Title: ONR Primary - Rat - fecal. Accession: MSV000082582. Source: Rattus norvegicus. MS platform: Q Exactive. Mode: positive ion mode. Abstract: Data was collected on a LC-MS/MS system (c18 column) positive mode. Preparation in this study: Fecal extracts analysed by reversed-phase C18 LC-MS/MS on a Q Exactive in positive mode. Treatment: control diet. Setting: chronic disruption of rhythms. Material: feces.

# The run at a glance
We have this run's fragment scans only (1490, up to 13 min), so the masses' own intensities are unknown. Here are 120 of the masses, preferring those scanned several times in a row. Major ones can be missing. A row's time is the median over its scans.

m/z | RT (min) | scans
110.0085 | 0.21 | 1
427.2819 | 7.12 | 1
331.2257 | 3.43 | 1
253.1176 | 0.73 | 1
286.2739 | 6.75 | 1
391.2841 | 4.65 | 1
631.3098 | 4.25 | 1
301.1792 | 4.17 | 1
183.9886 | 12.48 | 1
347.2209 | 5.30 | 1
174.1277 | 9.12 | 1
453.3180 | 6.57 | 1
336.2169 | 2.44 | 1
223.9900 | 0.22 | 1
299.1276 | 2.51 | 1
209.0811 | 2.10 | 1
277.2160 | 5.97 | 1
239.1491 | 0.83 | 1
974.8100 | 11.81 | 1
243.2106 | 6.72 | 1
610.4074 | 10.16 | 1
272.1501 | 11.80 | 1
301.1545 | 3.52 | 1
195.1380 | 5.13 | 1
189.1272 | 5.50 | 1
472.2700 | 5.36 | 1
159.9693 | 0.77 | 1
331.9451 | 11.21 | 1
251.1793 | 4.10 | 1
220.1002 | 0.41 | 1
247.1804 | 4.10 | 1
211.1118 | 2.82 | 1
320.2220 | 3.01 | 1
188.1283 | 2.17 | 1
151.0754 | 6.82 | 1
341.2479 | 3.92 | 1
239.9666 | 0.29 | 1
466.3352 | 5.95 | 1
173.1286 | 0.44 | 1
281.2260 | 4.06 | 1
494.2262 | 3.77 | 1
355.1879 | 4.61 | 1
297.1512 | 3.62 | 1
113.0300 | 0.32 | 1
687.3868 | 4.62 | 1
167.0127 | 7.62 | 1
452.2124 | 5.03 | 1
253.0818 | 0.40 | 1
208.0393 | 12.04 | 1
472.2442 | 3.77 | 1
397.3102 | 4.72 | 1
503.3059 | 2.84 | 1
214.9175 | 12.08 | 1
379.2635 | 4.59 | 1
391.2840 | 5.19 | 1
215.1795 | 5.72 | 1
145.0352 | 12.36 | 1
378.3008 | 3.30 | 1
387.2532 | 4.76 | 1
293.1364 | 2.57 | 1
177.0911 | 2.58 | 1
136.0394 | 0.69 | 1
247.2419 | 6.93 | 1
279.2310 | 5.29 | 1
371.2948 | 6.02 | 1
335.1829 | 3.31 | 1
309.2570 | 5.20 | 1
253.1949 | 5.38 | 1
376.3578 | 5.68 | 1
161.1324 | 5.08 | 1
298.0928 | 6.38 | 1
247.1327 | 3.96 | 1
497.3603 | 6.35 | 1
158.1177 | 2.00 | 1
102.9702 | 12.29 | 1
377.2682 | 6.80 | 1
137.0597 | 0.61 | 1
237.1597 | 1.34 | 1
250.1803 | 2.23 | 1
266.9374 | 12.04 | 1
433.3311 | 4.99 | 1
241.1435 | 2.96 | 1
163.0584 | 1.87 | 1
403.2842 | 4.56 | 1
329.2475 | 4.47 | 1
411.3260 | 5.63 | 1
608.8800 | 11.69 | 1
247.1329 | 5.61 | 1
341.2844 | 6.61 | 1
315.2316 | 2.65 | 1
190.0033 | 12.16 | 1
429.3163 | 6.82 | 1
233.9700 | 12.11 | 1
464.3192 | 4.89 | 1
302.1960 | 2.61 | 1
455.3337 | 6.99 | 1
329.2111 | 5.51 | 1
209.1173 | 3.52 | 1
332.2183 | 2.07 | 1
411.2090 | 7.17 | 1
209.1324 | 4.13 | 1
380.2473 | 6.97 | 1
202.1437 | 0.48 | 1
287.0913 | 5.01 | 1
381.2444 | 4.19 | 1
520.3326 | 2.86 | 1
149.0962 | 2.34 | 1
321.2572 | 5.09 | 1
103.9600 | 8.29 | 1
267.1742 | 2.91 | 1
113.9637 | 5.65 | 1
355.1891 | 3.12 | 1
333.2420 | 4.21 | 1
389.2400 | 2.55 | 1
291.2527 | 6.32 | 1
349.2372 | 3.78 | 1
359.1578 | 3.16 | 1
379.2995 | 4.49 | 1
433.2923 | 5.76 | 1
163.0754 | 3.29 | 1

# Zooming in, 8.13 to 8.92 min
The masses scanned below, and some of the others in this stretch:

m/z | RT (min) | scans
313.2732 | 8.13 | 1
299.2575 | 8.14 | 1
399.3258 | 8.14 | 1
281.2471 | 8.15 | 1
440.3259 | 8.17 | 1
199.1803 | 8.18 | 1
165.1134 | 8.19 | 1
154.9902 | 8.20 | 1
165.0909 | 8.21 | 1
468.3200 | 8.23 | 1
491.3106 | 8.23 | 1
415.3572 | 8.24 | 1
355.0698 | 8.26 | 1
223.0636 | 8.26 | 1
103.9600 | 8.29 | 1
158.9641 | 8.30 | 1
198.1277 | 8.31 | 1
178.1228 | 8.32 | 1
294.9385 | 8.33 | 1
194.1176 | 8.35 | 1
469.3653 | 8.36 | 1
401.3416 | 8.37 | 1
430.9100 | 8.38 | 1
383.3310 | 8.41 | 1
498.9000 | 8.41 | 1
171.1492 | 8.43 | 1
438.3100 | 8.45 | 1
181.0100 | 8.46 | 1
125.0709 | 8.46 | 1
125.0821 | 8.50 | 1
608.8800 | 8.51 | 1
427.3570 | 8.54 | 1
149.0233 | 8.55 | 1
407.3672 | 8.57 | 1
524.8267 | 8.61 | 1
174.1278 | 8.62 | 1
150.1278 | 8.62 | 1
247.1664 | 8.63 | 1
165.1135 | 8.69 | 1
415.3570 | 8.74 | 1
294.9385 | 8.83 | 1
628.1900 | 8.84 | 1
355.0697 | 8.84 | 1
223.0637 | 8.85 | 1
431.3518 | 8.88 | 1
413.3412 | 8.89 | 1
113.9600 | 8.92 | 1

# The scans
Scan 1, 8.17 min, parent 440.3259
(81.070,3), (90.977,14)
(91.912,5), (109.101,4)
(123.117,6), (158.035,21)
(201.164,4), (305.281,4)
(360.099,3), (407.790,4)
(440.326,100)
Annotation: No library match. Formula: undetermined. Small ions: 123.117 C9H15+, 109.101 C8H13+, 81.070 C6H9+.

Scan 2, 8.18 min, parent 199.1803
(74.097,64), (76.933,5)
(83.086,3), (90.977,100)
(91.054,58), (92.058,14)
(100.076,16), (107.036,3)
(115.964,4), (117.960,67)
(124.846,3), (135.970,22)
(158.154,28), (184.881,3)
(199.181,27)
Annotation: Best ion formula, uncertain: C11H23N2O+. Much of the strong signal is not assigned to this ion.

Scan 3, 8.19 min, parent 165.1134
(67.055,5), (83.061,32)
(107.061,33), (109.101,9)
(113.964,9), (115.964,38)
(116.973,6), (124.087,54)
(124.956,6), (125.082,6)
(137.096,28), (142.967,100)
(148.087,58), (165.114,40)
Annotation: Best ion formula, uncertain: C8H13N4+. Estimated probability 0.80.
Peak assignments: 67.055 C5H7+ loss of C3H6N4; 83.061 C4H7N2+ loss of C4H6N2; 107.061 C6H7N2+ loss of C2H6N2; 124.087 C6H10N3+ loss of C2H3N; 125.082 C5H9N4+ loss of C3H4; 148.087 C8H10N3+ loss of NH3; 165.114 C8H13N4+ (precursor)

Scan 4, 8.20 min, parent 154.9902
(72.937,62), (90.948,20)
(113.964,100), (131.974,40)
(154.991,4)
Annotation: Likely inorganic or metal-containing ion. Estimated probability 0.80.

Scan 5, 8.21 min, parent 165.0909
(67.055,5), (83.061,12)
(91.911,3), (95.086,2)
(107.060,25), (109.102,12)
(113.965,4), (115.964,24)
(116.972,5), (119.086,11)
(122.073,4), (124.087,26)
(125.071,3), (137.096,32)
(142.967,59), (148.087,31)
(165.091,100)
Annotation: The ion is C10H13O2+.

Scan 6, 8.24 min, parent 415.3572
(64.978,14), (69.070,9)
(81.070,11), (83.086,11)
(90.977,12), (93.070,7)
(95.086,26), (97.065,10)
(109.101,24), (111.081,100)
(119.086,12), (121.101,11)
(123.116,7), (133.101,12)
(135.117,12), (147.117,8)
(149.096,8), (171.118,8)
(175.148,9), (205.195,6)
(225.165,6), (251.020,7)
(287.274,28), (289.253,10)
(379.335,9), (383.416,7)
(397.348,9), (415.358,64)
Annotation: Best ion formula, uncertain: C28H47O2+. This ion alone may not settle the call. Estimated probability 0.73.
Peak assignments: 69.070 C5H9+; 81.070 C6H9+; 83.086 C6H11+; 93.070 C7H9+; 95.086 C7H11+; 97.065 C6H9O+; 109.101 C8H13+; 111.081 C7H11O+; 119.086 C9H11+; 121.101 C9H13+; 123.116 C9H15+; 133.101 C10H13+; 135.117 C10H15+; 147.117 C11H15+; 149.096 C10H13O+; 175.148 C13H19+; 205.195 C15H25+; 225.165 C17H21+; 287.274 C21H35+; 289.253 C20H33O+; 397.348 C28H45O+ loss of H2O; 415.358 C28H47O2+ (precursor)

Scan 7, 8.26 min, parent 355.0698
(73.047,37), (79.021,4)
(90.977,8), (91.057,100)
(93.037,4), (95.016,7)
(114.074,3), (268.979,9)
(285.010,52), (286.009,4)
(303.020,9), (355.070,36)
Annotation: Likely siloxane background ion. Estimated probability 0.95.

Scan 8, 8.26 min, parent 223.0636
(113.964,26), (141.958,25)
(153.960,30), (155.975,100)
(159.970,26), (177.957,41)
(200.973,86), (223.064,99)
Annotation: Likely inorganic or metal-containing ion. Estimated probability 0.80.

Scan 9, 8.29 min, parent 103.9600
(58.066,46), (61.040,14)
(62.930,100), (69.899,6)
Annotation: Likely inorganic or metal-containing ion. This scan alone may not settle the call. Estimated probability 0.78.

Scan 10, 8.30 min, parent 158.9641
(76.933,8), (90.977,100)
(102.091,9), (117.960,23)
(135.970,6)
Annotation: Likely salt cluster ion. Estimated probability 0.80.

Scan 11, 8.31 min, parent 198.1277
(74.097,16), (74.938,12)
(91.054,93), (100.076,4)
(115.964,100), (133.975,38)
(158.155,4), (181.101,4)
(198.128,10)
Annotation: The ion is C14H16N+. Much of the strong signal is not assigned to this ion.

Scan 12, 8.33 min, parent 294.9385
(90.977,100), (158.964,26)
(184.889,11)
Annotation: Likely salt cluster ion. Estimated probability 0.80.

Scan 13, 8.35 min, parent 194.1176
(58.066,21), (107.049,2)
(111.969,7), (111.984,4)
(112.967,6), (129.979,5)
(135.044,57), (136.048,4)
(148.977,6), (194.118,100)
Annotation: The ion is C11H16NO2+. This scan alone may not settle the call. Estimated probability 0.97.
Ranked candidates for C11H16NO2 [M]+: (4-carboxyphenyl)methyl-trimethylazanium, C[N+](C)(C)Cc1ccc(C(=O)O)cc1 (0.47); none of these (0.53)
Peak assignments: 58.066 C3H8N+; 135.044 C8H7O2+ loss of C3H9N; 194.118 C11H16NO2+ (precursor)

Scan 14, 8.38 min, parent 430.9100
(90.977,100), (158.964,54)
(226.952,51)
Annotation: Likely salt cluster ion. Estimated probability 0.80.

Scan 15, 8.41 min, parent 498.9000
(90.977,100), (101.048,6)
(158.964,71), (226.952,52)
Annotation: Likely salt cluster ion. Estimated probability 0.96.

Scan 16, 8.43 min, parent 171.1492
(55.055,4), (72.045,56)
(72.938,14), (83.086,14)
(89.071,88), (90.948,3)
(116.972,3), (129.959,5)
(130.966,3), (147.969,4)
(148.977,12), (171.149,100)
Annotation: [M+H]+ of C9H18N2O; best candidate, uncertain: 3-Cyclohexyl-1,1-dimethylurea, CN(C)C(=O)NC1CCCCC1. Estimated probability 0.59.
Ranked candidates for C9H18N2O [M+H]+: 3-Cyclohexyl-1,1-dimethylurea, CN(C)C(=O)NC1CCCCC1 (0.59); none of these (0.41)
Peak assignments: 72.045 C3H6NO+ loss of C6H13N; 83.086 C6H11+ loss of C3H8N2O; 89.071 C3H9N2O+ loss of C6H10; 171.149 C9H19N2O+ (precursor)

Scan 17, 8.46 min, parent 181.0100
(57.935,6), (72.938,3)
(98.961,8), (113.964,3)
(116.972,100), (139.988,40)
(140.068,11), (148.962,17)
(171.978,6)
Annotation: Likely inorganic or metal-containing ion. Estimated probability 0.80.

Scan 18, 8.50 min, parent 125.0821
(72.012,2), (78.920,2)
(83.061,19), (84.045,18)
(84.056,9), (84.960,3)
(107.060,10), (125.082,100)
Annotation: The ion is C5H9N4+.

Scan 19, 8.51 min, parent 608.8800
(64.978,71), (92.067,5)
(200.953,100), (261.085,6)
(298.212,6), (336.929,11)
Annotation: Likely inorganic or metal-containing ion. Estimated probability 0.80.

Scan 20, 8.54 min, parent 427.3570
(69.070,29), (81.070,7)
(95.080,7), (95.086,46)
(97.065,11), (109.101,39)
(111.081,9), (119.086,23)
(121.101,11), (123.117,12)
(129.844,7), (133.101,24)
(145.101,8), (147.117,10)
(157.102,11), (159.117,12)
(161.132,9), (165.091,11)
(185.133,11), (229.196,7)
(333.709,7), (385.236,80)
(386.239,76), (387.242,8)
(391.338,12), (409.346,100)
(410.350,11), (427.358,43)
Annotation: C29H47O2+; most likely C29H46O2 as [M+H]+. No structure assigned. Estimated probability 0.79.
Ranked candidates for C29H46O2 [M+H]+: CC(C)=CCCC(C)C1CCC2C3CC=C4C(C)(CCC(O)C45CC5)C3CC(O)C12C (0.07); zymosterol intermediate 1c, CC(=O)C1C(O)CCC2(C)C3=C(CCC12)C1CCC(C(C)CCC=C(C)C)C1(C)CC3 (0.04); CC(C)=CCCC(C)C1C(O)CC2C3CC=C4C(C)(CCC(O)C45CC5)C3CCC21C (0.04); none of these (0.85)
Peak assignments: 69.070 C5H9+; 81.070 C6H9+; 95.086 C7H11+; 97.065 C6H9O+; 109.101 C8H13+; 111.081 C7H11O+; 119.086 C9H11+; 121.101 C9H13+; 123.117 C9H15+; 133.101 C10H13+; 145.101 C11H13+; 147.117 C11H15+; 157.102 C12H13+; 159.117 C12H15+; 161.132 C12H17+; 165.091 C10H13O2+; 185.133 C14H17+; 391.338 C29H43+ loss of 2 H2O; 409.346 C29H45O+ loss of H2O; 427.358 C29H47O2+ (precursor)

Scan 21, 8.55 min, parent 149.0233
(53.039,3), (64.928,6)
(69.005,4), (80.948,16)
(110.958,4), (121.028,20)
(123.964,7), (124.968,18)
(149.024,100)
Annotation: The ion is C8H5O3+.

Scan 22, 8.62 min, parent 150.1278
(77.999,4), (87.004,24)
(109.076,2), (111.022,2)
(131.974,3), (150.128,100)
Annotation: The ion is C10H16N+. This scan alone may not settle the call.

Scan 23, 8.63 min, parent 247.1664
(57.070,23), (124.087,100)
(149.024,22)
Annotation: Best ion formula, uncertain: C12H19N6+. Estimated probability 0.87.
Peak assignments: 57.070 C4H9+; 124.087 C6H10N3+

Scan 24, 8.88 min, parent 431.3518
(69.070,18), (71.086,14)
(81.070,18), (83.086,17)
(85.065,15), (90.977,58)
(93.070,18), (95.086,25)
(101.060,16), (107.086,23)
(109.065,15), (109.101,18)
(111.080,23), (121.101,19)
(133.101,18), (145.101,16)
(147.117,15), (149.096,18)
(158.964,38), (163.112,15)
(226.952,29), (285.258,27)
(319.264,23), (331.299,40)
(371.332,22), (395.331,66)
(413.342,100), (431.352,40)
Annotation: The ion is C28H47O3+. Estimated probability 1.00. Likely class: Steroids and steroid derivatives.
Peak assignments: 69.070 C5H9+; 71.086 C5H11+; 81.070 C6H9+; 83.086 C6H11+; 85.065 C5H9O+; 93.070 C7H9+; 95.086 C7H11+; 101.060 C5H9O2+; 107.086 C8H11+; 109.065 C7H9O+; 109.101 C8H13+; 111.080 C7H11O+; 121.101 C9H13+; 133.101 C10H13+; 145.101 C11H13+; 147.117 C11H15+; 149.096 C10H13O+; 163.112 C11H15O+; 285.258 C21H33+; 319.264 C21H35O2+; 331.299 C23H39O+; 371.332 C26H43O+ loss of C2H4O2; 395.331 C28H43O+ loss of 2 H2O; 413.342 C28H45O2+ loss of H2O; 431.352 C28H47O3+ (precursor)

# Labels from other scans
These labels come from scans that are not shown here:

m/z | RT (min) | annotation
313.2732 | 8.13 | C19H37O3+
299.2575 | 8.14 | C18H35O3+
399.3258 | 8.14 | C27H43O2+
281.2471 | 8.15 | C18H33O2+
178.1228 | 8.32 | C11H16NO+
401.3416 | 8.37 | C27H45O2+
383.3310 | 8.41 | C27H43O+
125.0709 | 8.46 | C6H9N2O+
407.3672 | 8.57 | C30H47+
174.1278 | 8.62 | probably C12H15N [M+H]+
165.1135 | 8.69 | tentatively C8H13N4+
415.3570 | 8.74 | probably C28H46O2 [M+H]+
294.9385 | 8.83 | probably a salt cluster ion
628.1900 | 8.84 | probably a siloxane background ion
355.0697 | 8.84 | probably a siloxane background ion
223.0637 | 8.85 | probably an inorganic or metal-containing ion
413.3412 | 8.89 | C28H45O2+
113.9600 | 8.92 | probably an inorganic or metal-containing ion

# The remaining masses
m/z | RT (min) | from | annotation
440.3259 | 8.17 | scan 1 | unknown
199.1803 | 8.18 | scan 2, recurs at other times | tentatively C11H23N2O+ (the spectrum may be mixed) (perhaps background, or a peak's tail)
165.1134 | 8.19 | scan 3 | tentatively C8H13N4+
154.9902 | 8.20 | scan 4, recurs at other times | probably an inorganic or metal-containing ion (perhaps background, or a peak's tail)
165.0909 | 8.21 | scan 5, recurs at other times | probably C10H13O2+ (perhaps background, or a peak's tail)
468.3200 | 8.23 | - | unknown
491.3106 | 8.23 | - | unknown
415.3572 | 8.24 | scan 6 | tentatively C28H47O2+
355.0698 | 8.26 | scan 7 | probably a siloxane background ion
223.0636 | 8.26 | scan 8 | probably an inorganic or metal-containing ion
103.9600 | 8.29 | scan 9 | probably an inorganic or metal-containing ion
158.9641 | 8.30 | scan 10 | probably a salt cluster ion
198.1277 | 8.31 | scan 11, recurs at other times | probably C14H16N+ (the spectrum may be mixed) (perhaps background, or a peak's tail)
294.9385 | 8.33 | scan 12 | probably a salt cluster ion
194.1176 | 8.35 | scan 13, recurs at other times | probably C11H16NO2+ (perhaps background, or a peak's tail)
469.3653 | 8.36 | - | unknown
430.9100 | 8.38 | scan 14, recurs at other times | probably a salt cluster ion (perhaps background, or a peak's tail)
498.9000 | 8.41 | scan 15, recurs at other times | probably a salt cluster ion (perhaps background, or a peak's tail)
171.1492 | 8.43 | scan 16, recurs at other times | tentatively 3-Cyclohexyl-1,1-dimethylurea, C9H18N2O [M+H]+ (perhaps background, or a peak's tail)
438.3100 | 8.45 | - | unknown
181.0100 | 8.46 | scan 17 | probably an inorganic or metal-containing ion
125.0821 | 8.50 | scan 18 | probably C5H9N4+
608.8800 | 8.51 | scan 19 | probably an inorganic or metal-containing ion
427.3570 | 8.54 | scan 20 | probably C29H46O2 [M+H]+
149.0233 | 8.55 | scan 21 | probably C8H5O3+
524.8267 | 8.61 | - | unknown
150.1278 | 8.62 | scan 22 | probably C10H16N+
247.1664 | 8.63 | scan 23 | tentatively C12H19N6+
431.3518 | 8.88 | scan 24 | C28H47O3+